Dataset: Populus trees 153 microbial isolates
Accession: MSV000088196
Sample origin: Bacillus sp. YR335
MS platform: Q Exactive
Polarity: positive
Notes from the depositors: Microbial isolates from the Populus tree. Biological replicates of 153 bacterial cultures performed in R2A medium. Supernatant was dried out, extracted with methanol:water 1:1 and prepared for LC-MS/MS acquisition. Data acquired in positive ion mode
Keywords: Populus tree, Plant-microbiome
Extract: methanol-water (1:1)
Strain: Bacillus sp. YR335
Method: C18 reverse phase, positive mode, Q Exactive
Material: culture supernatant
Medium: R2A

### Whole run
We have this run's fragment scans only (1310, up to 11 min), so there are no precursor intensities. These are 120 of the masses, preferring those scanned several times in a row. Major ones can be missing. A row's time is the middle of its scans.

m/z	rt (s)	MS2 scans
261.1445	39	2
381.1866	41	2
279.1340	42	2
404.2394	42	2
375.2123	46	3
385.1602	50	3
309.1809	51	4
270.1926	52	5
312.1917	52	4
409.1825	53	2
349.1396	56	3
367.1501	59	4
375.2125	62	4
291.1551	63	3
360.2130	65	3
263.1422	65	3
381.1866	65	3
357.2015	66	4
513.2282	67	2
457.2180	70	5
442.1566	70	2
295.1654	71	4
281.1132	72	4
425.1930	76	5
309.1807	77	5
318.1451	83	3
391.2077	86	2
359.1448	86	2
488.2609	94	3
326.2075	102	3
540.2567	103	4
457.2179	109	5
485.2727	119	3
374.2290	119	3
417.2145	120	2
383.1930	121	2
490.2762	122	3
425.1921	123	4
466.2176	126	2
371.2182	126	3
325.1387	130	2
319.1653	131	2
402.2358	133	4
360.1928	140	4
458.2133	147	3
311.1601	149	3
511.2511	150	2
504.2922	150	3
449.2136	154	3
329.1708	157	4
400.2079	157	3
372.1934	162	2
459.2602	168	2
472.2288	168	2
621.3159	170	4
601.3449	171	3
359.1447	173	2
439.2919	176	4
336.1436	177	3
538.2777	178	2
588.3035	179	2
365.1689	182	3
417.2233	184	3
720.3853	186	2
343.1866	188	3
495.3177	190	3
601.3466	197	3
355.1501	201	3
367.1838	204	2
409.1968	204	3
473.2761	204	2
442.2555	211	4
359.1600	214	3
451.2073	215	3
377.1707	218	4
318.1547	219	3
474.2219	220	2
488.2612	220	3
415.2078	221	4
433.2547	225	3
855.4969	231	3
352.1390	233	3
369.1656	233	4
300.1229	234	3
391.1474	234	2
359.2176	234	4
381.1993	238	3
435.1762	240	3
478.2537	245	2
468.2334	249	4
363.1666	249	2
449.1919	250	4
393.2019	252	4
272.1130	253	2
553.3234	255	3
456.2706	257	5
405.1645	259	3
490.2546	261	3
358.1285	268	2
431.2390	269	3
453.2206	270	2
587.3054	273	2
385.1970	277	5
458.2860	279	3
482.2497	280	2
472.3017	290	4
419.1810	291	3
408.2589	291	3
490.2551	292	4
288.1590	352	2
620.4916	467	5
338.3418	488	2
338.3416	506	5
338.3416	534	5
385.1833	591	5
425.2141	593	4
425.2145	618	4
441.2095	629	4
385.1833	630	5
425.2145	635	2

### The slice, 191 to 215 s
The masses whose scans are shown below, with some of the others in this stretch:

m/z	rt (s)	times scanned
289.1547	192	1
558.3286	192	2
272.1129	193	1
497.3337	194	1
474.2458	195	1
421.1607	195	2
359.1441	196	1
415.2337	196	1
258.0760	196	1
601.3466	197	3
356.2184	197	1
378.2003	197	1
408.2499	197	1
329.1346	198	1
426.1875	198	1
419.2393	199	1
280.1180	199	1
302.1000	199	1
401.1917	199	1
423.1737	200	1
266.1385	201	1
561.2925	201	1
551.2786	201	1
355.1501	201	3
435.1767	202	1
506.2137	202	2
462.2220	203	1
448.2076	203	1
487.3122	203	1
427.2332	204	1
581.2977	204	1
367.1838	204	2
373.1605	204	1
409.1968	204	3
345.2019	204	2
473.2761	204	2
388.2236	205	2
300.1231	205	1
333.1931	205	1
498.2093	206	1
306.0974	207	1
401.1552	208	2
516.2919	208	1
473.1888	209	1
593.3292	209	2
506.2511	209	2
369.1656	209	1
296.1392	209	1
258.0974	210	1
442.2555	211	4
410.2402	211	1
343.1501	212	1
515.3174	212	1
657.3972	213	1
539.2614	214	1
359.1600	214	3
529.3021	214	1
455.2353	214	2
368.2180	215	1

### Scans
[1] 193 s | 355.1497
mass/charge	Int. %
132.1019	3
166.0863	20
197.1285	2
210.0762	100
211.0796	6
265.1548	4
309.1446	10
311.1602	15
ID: Ion C16H23N2O7+, likely [M+H]+ of C16H22N2O7; structure open. (p = 0.93).
Annotated peaks:
- 166.0863 = C9H12NO2+
- 210.0762 = C10H12NO4+
- 309.1446 = C15H21N2O5+
- 311.1602 = C15H23N2O5+

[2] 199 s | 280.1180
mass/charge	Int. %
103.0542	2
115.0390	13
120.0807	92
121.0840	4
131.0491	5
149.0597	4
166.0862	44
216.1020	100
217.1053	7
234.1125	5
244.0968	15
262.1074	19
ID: Ion C14H18NO5+, likely [M+H]+ of C14H17NO5; structure open. (p = 1.00).
Annotated peaks:
- 115.0390 = C5H7O3+
- 131.0491 = C9H7O+
- 166.0862 = C9H12NO2+
- 216.1020 = C13H14NO2+
- 234.1125 = C13H16NO3+
- 244.0968 = C14H14NO3+
- 262.1074 = C14H16NO4+
Structure candidates for C14H17NO5 [M+H]+, most likely first:
- 5-[[(1S)-1-carboxy-2-phenylethyl]amino]-5-oxopentanoic acid, O=C(O)CCCC(=O)NC(Cc1ccccc1)C(=O)O (0.14)
- CC(CC(=O)NC(Cc1ccccc1)C(=O)O)C(=O)O (in silico) (0.04)
- CC(CC(=O)O)C(=O)NC(Cc1ccccc1)C(=O)O (in silico) (0.04)
- none of these (0.78)

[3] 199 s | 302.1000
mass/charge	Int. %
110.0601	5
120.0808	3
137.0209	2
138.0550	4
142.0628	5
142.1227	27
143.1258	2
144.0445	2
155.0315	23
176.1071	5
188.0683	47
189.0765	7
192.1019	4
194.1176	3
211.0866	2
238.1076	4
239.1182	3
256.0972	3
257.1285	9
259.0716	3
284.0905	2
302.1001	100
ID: Comes out with scan 2, and the two masses fit one molecule, C14H17NO5, as [M+H]+ there and [M+Na]+ here. The ion is then C14H17NNaO5+.
Annotated peaks:
- 110.0601 = C6H8NO+
- 138.0550 = C7H8NO2+
- 142.0628 = C8H9NNa+
- 144.0445 = C9H6NO+
- 155.0315 = C5H8NaO4+
- 176.1071 = C11H14NO+
- 188.0683 = C9H11NNaO2+
- 189.0765 = C8H13O5+
- 192.1019 = C11H14NO2+
- 194.1176 = C11H16NO2+
- 238.1076 = C12H16NO4+
- 284.0905 = C14H15NNaO4+
- 302.1001 = precursor
Structure candidates for C14H17NO5 [M+Na]+, most likely first:
- 5-[[(1S)-1-carboxy-2-phenylethyl]amino]-5-oxopentanoic acid, O=C(O)CCCC(=O)NC(Cc1ccccc1)C(=O)O (0.17)
- none of these (0.83)

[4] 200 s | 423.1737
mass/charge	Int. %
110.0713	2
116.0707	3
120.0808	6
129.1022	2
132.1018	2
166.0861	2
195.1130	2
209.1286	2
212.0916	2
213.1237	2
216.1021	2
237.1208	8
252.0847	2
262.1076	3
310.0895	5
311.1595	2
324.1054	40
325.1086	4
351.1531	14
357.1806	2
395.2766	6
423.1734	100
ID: Ion C18H28N2NaO8+, likely [M+Na]+ of C18H28N2O8; structure open. This ion alone may not settle the call. (p = 0.88).
Annotated peaks:
- 116.0707 = C5H10NO2+
- 132.1018 = C6H14NO2+
- 195.1130 = C10H15N2O2+
- 209.1286 = C11H17N2O2+
- 212.0916 = C10H14NO4+
- 213.1237 = C10H17N2O3+
- 216.1021 = C13H14NO2+
- 237.1208 = C10H18N2NaO3+
- 252.0847 = C10H15NNaO5+
- 262.1076 = C14H16NO4+
- 310.0895 = C12H17NNaO7+
- 311.1595 = C15H23N2O5+
- 324.1054 = C13H19NNaO7+
- 351.1531 = C15H24N2NaO6+
- 423.1734 = precursor

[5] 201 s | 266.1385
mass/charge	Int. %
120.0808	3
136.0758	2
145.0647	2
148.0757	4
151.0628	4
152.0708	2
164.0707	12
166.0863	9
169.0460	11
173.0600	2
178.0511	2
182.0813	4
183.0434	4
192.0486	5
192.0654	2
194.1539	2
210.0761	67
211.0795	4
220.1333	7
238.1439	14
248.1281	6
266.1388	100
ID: The ion is C14H20NO4+. (p = 0.99).
Annotated peaks:
- 148.0757 = C9H10NO+
- 164.0707 = C9H10NO2+
- 166.0863 = C9H12NO2+
- 182.0813 = C9H12NO3+
- 210.0761 = C10H12NO4+
- 220.1333 = C13H18NO2+
- 238.1439 = C13H20NO3+
- 248.1281 = C14H18NO3+
- 266.1388 = precursor

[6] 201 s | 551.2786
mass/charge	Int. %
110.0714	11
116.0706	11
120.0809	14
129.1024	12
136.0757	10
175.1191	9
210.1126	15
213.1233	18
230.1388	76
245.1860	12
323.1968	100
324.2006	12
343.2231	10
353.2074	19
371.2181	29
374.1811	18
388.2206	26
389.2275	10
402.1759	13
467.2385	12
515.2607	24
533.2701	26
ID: By mass alone: 136.0757 C8H10NO+, 116.0706 C5H10NO2+, 110.0714 C5H8N3+. No formula scored well. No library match.

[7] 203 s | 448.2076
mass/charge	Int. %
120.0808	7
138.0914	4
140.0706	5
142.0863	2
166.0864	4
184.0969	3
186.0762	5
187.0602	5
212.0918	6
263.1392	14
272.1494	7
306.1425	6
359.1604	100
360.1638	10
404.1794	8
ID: Ion C22H30N3O7+, likely [M+H]+ of C22H29N3O7; structure open. (p = 0.79).
Annotated peaks:
- 140.0706 = C7H10NO2+
- 166.0864 = C9H12NO2+
- 186.0762 = C8H12NO4+
- 187.0602 = C8H11O5+
- 212.0918 = C10H14NO4+
- 263.1392 = C14H19N2O3+
- 272.1494 = C13H22NO5+
- 359.1604 = C19H23N2O5+

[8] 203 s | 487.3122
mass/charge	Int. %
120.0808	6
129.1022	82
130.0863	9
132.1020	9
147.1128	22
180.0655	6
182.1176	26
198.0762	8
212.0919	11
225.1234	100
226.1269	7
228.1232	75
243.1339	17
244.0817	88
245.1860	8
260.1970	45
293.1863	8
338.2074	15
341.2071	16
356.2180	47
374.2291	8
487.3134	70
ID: Ion C23H43N4O7+, likely [M+H]+ of C23H42N4O7; structure open. (p = 0.88).
Annotated peaks:
- 130.0863 = C6H12NO2+
- 132.1020 = C6H14NO2+
- 147.1128 = C6H15N2O2+
- 180.0655 = C9H10NO3+
- 182.1176 = C10H16NO2+
- 198.0762 = C9H12NO4+
- 212.0919 = C10H14NO4+
- 225.1234 = C11H17N2O3+
- 228.1232 = C11H18NO4+
- 243.1339 = C11H19N2O4+
- 244.0817 = C10H14NO6+
- 245.1860 = C12H25N2O3+
- 260.1970 = C12H26N3O3+
- 293.1863 = C16H25N2O3+
- 338.2074 = C17H28N3O4+
- 341.2071 = C17H29N2O5+
- 356.2180 = C17H30N3O5+
- 374.2291 = C17H32N3O6+
- 487.3134 = precursor

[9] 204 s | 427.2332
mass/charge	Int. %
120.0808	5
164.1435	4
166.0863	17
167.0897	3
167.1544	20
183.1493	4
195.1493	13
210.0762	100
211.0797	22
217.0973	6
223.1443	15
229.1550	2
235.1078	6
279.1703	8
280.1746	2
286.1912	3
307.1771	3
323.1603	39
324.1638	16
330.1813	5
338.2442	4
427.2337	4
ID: Tentative composition C23H31N4O4+. A better scan would help confirm this. (p = 0.70).
Annotated peaks:
- 166.0863 = C9H12NO2+
- 167.1544 = C10H19N2+
- 195.1493 = C11H19N2O+
- 210.0762 = C10H12NO4+
- 217.0973 = C12H13N2O2+
- 223.1443 = C12H19N2O2+
- 235.1078 = C12H15N2O3+
- 279.1703 = C15H23N2O3+
- 330.1813 = C18H24N3O3+
- 427.2337 = precursor

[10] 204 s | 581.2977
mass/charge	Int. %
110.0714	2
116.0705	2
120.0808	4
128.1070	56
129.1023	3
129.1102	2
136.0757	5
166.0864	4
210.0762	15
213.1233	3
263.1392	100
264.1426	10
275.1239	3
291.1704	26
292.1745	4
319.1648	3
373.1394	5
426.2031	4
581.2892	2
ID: By mass alone: 128.1070 C7H14NO+. Candidate ion formulas, none certain: C31H41N4O7+ 0.10. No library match.

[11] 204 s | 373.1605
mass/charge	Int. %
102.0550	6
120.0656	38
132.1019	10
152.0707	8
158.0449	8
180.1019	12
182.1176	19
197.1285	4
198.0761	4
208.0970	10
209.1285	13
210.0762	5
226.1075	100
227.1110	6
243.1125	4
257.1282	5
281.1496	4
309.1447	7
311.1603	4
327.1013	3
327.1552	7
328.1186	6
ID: Ion C16H25N2O8+, likely [M+H]+ of C16H24N2O8; structure open. (p = 0.91).
Annotated peaks:
- 102.0550 = C4H8NO2+
- 132.1019 = C6H14NO2+
- 152.0707 = C8H10NO2+
- 158.0449 = C6H8NO4+
- 180.1019 = C10H14NO2+
- 182.1176 = C10H16NO2+
- 198.0761 = C9H12NO4+
- 208.0970 = C11H14NO3+
- 209.1285 = C11H17N2O2+
- 210.0762 = C10H12NO4+
- 226.1075 = C11H16NO4+
- 243.1125 = C14H15N2O2+
- 257.1282 = C15H17N2O2+
- 309.1447 = C15H21N2O5+
- 327.1552 = C15H23N2O6+

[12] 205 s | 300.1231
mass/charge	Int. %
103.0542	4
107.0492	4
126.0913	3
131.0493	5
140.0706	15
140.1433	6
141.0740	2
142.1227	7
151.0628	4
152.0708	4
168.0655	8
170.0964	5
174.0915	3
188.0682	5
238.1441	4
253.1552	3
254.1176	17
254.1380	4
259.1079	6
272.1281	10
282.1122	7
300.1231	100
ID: Ion C17H18NO4+, likely [M+H]+ of C17H17NO4; structure open. (p = 0.80).
Annotated peaks:
- 103.0542 = C8H7+
- 107.0492 = C7H7O+
- 126.0913 = C7H12NO+
- 131.0493 = C9H7O+
- 140.0706 = C7H10NO2+
- 151.0628 = C8H9NO2+•
- 152.0708 = C8H10NO2+
- 168.0655 = C8H10NO3+
- 170.0964 = C12H12N+
- 174.0915 = C11H12NO+
- 254.1176 = C16H16NO2+
- 272.1281 = C16H18NO3+
- 282.1122 = C17H16NO3+
- 300.1231 = precursor
Structure candidates for C17H17NO4 [M+H]+, most likely first:
- CC1=C(C)C(=O)C(NC(Cc2ccccc2)C(=O)O)=CC1=O (0.07)
- O=C(O)C(Cc1ccccc1)N1C(=O)C2CC=CCC2C1=O (0.04)
- 3-(4-hydroxyphenyl)-2-[(2-phenylacetyl)amino]propanoic acid, O=C(Cc1ccccc1)NC(Cc1ccc(O)cc1)C(=O)O (0.04)
- none of these (0.85)

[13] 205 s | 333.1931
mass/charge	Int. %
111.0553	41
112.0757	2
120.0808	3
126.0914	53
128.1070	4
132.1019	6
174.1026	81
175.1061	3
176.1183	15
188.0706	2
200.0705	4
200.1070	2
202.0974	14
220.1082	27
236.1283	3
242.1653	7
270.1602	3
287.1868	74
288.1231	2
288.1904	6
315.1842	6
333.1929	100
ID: Neutral losses: CH2O2 to 287.1868. Candidate ion formulas, none certain: C17H25N4O3+ 0.83. Top candidate: [M+H]+ of C17H24N4O3. If C17H25N4O3+: fragment formulas: 287.1868 C16H23N4O+, 242.1653 C15H20N3+, 236.1283 C13H18NO3+, 220.1082 C11H14N3O2+, 202.0974 C11H12N3O+, 200.0705 C12H10NO2+, 176.1183 C10H14N3+, 174.1026 C10H12N3+, 132.1019 C6H14NO2+, 128.1070 C7H14NO+, 126.0914 C7H12NO+, 111.0553 C5H7N2O+. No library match.

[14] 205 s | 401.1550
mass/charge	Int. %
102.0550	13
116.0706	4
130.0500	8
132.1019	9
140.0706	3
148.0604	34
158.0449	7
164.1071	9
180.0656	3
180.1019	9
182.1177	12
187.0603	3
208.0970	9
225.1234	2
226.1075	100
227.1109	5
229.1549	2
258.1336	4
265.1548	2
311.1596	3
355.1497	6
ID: Ion C17H25N2O9+, likely [M+H]+ of C17H24N2O9; structure open. (p = 0.86).
Annotated peaks:
- 102.0550 = C4H8NO2+
- 116.0706 = C5H10NO2+
- 130.0500 = C5H8NO3+
- 132.1019 = C6H14NO2+
- 148.0604 = C5H10NO4+
- 158.0449 = C6H8NO4+
- 164.1071 = C10H14NO+
- 180.1019 = C10H14NO2+
- 182.1177 = C10H16NO2+
- 208.0970 = C11H14NO3+
- 226.1075 = C11H16NO4+
- 355.1497 = C16H23N2O7+

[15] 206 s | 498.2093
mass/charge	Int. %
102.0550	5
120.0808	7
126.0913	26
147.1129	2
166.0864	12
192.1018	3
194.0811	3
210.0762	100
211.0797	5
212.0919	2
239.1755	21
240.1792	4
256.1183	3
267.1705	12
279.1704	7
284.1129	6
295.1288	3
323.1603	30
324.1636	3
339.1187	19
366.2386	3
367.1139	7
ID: By mass alone: 126.0913 C7H12NO+. Candidate ion formulas, none certain: C22H32N3O10+ 0.14. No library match.

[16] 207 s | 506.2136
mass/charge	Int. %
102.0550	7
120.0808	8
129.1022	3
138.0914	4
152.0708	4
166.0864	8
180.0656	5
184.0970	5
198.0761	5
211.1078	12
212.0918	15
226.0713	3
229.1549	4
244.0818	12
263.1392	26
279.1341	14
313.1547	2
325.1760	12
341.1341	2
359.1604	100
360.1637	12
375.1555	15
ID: Ion C24H32N3O9+, likely [M+H]+ of C24H31N3O9; structure open. (p = 0.87).
Annotated peaks:
- 102.0550 = C4H8NO2+
- 166.0864 = C9H12NO2+
- 180.0656 = C9H10NO3+
- 184.0970 = C9H14NO3+
- 198.0761 = C9H12NO4+
- 211.1078 = C10H15N2O3+
- 212.0918 = C10H14NO4+
- 244.0818 = C10H14NO6+
- 263.1392 = C14H19N2O3+
- 279.1341 = C14H19N2O4+
- 325.1760 = C16H25N2O5+
- 359.1604 = C19H23N2O5+
- 375.1555 = C19H23N2O6+

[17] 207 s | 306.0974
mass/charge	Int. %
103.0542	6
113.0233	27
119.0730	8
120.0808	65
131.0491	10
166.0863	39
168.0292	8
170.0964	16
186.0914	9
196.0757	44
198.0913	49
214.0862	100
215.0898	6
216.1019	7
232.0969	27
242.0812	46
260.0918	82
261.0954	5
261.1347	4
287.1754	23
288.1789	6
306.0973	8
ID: Ion C15H16NO6+, likely [M+H]+ of C15H15NO6; structure open. (p = 0.92).
Annotated peaks:
- 103.0542 = C8H7+
- 113.0233 = C5H5O3+
- 131.0491 = C9H7O+
- 166.0863 = C9H12NO2+
- 168.0292 = C7H6NO4+
- 170.0964 = C12H12N+
- 186.0914 = C12H12NO+
- 196.0757 = C13H10NO+
- 198.0913 = C13H12NO+
- 214.0862 = C13H12NO2+
- 216.1019 = C13H14NO2+
- 232.0969 = C13H14NO3+
- 242.0812 = C14H12NO3+
- 260.0918 = C14H14NO4+
- 306.0973 = precursor

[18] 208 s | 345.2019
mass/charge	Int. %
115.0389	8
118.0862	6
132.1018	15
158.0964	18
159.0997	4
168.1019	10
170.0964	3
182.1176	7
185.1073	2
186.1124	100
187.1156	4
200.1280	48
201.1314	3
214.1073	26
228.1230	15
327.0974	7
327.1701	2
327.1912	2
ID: Ion C16H29N2O6+, likely [M+H]+ of C16H28N2O6; structure open. (p = 0.99).
Annotated peaks:
- 115.0389 = C5H7O3+
- 118.0862 = C5H12NO2+
- 132.1018 = C6H14NO2+
- 158.0964 = C11H12N+
- 168.1019 = C9H14NO2+
- 182.1176 = C10H16NO2+
- 186.1124 = C9H16NO3+
- 200.1280 = C10H18NO3+
- 214.1073 = C10H16NO4+
- 228.1230 = C11H18NO4+

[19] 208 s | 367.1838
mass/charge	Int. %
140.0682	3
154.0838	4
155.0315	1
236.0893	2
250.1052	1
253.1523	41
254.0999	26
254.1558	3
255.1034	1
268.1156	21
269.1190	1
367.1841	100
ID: Comes out with scan 18, and together they fit one molecule, C16H28N2O6, as [M+H]+ there and [M+Na]+ here. That would make the ion C16H28N2NaO6+.
Annotated peaks:
- 140.0682 = C5H11NNaO2+
- 154.0838 = C6H13NNaO2+
- 236.0893 = C10H15NNaO4+
- 253.1523 = C11H22N2NaO3+
- 254.0999 = C10H17NNaO5+
- 268.1156 = C11H19NNaO5+
- 367.1841 = precursor
Structure candidates for C16H28N2O6 [M+Na]+, most likely first:
- CC(C)CC(NC(=O)CCCC(=O)O)C(=O)NC(C(=O)O)C(C)C (in silico) (0.07)
- CC(C)CC(NC(=O)C(NC(=O)CCCC(=O)O)C(C)C)C(=O)O (in silico) (0.03)
- none of these (0.90)

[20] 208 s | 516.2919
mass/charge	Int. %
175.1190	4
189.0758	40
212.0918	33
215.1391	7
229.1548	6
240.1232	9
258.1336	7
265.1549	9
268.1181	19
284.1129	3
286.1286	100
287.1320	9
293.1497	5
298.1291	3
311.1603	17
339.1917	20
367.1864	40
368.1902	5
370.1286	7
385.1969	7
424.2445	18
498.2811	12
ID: Ion C24H42N3O9+, likely [M+H]+ of C24H41N3O9; structure open. (p = 0.87).
Annotated peaks:
- 189.0758 = C8H13O5+
- 212.0918 = C10H14NO4+
- 215.1391 = C10H19N2O3+
- 229.1548 = C11H21N2O3+
- 240.1232 = C12H18NO4+
- 258.1336 = C12H20NO5+
- 265.1549 = C14H21N2O3+
- 268.1181 = C13H18NO5+
- 286.1286 = C13H20NO6+
- 293.1497 = C15H21N2O4+
- 311.1603 = C15H23N2O5+
- 339.1917 = C17H27N2O5+
- 367.1864 = C18H27N2O6+
- 385.1969 = C18H29N2O7+
- 424.2445 = C21H34N3O6+
- 498.2811 = C24H40N3O8+

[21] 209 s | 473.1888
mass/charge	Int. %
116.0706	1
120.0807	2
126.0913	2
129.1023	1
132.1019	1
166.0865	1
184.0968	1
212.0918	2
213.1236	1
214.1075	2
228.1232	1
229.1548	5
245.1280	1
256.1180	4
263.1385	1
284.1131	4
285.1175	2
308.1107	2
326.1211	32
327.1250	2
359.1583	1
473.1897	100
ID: Ion C22H30N2NaO8+, likely [M+Na]+ of C22H30N2O8; structure open. This ion alone may not settle the call. (p = 0.73).
Annotated peaks:
- 126.0913 = C7H12NO+
- 212.0918 = C10H14NO4+
- 214.1075 = C10H16NO4+
- 228.1232 = C11H18NO4+
- 229.1548 = C11H21N2O3+
- 256.1180 = C12H18NO5+
- 284.1131 = C13H18NO6+
- 308.1107 = C13H19NNaO6+
- 326.1211 = C13H21NNaO7+
- 473.1897 = precursor

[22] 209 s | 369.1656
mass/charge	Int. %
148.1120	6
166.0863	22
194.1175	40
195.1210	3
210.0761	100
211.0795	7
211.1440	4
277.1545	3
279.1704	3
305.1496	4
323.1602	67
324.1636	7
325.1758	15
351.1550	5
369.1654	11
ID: Ion C17H25N2O7+, likely [M+H]+ of C17H24N2O7; structure open. (p = 0.86). Class: Carboxylic acids and derivatives.
Annotated peaks:
- 148.1120 = C10H14N+
- 166.0863 = C9H12NO2+
- 194.1175 = C11H16NO2+
- 210.0761 = C10H12NO4+
- 305.1496 = C16H21N2O4+
- 323.1602 = C16H23N2O5+
- 325.1758 = C16H25N2O5+
- 351.1550 = C17H23N2O6+
- 369.1654 = precursor

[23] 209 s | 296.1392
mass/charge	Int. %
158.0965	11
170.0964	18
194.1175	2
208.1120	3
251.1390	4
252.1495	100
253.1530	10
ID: Tentative composition C17H18N3O2+. (p = 0.69).
Annotated peaks:
- 158.0965 = C11H12N+
- 170.0964 = C12H12N+
- 252.1495 = C16H18N3+

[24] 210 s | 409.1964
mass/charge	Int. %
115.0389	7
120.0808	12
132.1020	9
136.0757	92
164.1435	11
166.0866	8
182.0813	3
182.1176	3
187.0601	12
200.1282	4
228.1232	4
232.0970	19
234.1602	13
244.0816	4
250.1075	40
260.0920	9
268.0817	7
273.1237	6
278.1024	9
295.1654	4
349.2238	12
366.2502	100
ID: Ion C20H29N2O7+, likely [M+H]+ of C20H28N2O7; structure open. A better scan would help confirm this. (p = 0.89).
Annotated peaks:
- 115.0389 = C5H7O3+
- 132.1020 = C6H14NO2+
- 136.0757 = C8H10NO+
- 164.1435 = C11H18N+
- 166.0866 = C9H12NO2+
- 187.0601 = C8H11O5+
- 200.1282 = C10H18NO3+
- 228.1232 = C11H18NO4+
- 232.0970 = C13H14NO3+
- 250.1075 = C13H16NO4+
- 260.0920 = C14H14NO4+
- 268.0817 = C12H14NO6+
- 273.1237 = C15H17N2O3+
- 278.1024 = C14H16NO5+

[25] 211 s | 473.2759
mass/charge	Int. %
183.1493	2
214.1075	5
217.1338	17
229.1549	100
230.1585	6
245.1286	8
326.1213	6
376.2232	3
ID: Ion C25H37N4O5+, likely [M+H]+ of C25H36N4O5; structure open. (p = 0.99).
Annotated peaks:
- 214.1075 = C10H16NO4+
- 217.1338 = C13H17N2O+
- 229.1549 = C11H21N2O3+
- 245.1286 = C14H17N2O2+
Structure candidates for C25H36N4O5 [M+H]+, most likely first:
- CCC(C)C(NC(=O)C1CCCN1C(=O)C(Cc1ccccc1)NC(=O)C1CCCN1)C(=O)O (in silico) (0.19)
- CC(C)CC(NC(=O)C1CCCN1C(=O)C(Cc1ccccc1)NC(=O)C1CCCN1)C(=O)O (in silico) (0.03)
- none of these (0.78)

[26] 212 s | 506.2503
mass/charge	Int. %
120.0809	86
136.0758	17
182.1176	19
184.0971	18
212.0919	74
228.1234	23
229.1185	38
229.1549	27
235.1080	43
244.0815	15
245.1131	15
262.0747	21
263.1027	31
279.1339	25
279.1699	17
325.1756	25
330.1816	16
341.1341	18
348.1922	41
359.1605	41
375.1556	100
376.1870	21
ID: Tentative composition C25H36N3O8+. A better scan would help confirm this. (p = 0.59).
Annotated peaks:
- 136.0758 = C8H10NO+
- 182.1176 = C10H16NO2+
- 184.0971 = C9H14NO3+
- 212.0919 = C10H14NO4+
- 228.1234 = C11H18NO4+
- 229.1185 = C10H17N2O4+
- 229.1549 = C11H21N2O3+
- 235.1080 = C12H15N2O3+
- 244.0815 = C10H14NO6+
- 245.1131 = C10H17N2O5+
- 262.0747 = C16H10N2O2+•
- 263.1027 = C13H15N2O4+
- 279.1339 = C14H19N2O4+
- 279.1699 = C15H23N2O3+
- 325.1756 = C16H25N2O5+
- 330.1816 = C18H24N3O3+
- 341.1341 = C15H21N2O7+
- 348.1922 = C18H26N3O4+
- 359.1605 = C19H23N2O5+
- 375.1556 = C19H23N2O6+
- 376.1870 = C19H26N3O5+

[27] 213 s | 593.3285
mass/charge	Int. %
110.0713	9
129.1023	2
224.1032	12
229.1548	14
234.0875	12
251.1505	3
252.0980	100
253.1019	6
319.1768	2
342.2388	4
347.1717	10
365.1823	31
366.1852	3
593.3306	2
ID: Tentative composition C28H45N6O8+. A better scan would help confirm this. (p = 0.67).
Annotated peaks:
- 110.0713 = C5H8N3+
- 224.1032 = C10H14N3O3+
- 229.1548 = C11H21N2O3+
- 234.0875 = C11H12N3O3+
- 252.0980 = C11H14N3O4+
- 342.2388 = C17H32N3O4+
- 347.1717 = C17H23N4O4+
- 365.1823 = C17H25N4O5+
- 593.3306 = precursor
Structure candidates for C28H44N6O8 [M+H]+, most likely first:
- CC(C)CC(NC(=O)CNC(=O)C(CO)NC(=O)C(CC(C)C)NC(=O)CNC(=O)C(N)Cc1ccccc1)C(=O)O (0.18)
- none of these (0.82)

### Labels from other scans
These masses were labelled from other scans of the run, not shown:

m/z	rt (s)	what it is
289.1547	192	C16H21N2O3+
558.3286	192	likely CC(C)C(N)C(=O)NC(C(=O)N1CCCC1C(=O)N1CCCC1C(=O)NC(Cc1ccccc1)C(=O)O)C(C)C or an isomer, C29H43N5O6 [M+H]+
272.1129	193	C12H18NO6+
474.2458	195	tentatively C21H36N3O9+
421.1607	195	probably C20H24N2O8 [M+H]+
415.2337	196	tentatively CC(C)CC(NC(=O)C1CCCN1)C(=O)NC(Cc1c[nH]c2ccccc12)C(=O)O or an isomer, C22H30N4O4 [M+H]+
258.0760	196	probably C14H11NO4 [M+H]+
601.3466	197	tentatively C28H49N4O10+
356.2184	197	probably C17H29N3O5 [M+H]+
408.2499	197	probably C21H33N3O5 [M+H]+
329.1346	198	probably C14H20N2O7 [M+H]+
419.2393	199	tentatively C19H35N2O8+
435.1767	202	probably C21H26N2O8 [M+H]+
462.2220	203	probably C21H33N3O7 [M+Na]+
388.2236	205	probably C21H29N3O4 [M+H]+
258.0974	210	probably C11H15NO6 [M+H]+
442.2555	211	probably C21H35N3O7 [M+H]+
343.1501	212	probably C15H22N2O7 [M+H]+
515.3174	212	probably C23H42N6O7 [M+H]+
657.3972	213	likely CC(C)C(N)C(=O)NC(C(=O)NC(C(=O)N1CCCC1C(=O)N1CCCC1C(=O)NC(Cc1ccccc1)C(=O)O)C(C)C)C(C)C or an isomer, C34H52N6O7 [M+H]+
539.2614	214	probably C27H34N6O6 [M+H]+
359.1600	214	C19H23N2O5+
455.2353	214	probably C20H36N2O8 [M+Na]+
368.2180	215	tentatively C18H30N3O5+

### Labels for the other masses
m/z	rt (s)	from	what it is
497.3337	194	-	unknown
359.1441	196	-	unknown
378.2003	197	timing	probably [M+Na]+ of the molecule that gives 356.2184 (C17H29N3O5)
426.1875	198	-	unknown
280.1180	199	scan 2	probably C14H17NO5 [M+H]+
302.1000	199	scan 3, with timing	probably [M+Na]+ of the molecule that gives 280.1180 (C14H17NO5)
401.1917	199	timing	probably [M+H]+ of the molecule that gives 423.1737 (C18H28N2O8)
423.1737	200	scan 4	probably C18H28N2O8 [M+Na]+
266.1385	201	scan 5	C14H20NO4+
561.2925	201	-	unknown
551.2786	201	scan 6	unknown
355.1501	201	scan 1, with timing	probably [M+H-H2O]+ of the molecule that gives 373.1605 (C16H24N2O8)
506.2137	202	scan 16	probably C24H31N3O9 [M+H]+
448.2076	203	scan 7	probably C22H29N3O7 [M+H]+
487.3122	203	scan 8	probably C23H42N4O7 [M+H]+
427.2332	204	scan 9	tentatively C23H31N4O4+
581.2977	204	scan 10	unknown
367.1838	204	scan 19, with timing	probably [M+Na]+ of the molecule that gives 345.2019 (C16H28N2O6)
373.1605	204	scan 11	probably C16H24N2O8 [M+H]+
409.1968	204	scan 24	probably C20H28N2O7 [M+H]+
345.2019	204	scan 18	probably C16H28N2O6 [M+H]+
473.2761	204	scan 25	probably C25H36N4O5 [M+H]+
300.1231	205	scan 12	probably C17H17NO4 [M+H]+
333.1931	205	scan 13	unknown
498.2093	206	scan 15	unknown
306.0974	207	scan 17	probably C15H15NO6 [M+H]+
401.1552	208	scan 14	probably C17H24N2O9 [M+H]+
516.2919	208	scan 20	probably C24H41N3O9 [M+H]+
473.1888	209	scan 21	probably C22H30N2O8 [M+Na]+
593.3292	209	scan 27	tentatively C28H45N6O8+
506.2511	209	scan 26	tentatively C25H36N3O8+
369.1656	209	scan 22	probably C17H24N2O7 [M+H]+
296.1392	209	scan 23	tentatively C17H18N3O2+
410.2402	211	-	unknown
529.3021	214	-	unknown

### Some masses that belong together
- At 197 s, 2 masses probably come from one molecule, C17H29N3O5: 356.2184 [M+H]+ and 378.2003 [M+Na]+.
- At 199 s, 2 masses probably come from one molecule, C14H17NO5: 280.1180 [M+H]+ and 302.1000 [M+Na]+.
- At 200 s, 2 masses probably come from one molecule, C18H28N2O8: 423.1737 [M+Na]+ and 401.1917 [M+H]+.
- At 204 s, 2 masses probably come from one molecule, C16H24N2O8: 373.1605 [M+H]+ and 355.1501 [M+H-H2O]+.
- At 204 s, 2 masses probably come from one molecule, C16H28N2O6: 345.2019 [M+H]+ and 367.1838 [M+Na]+.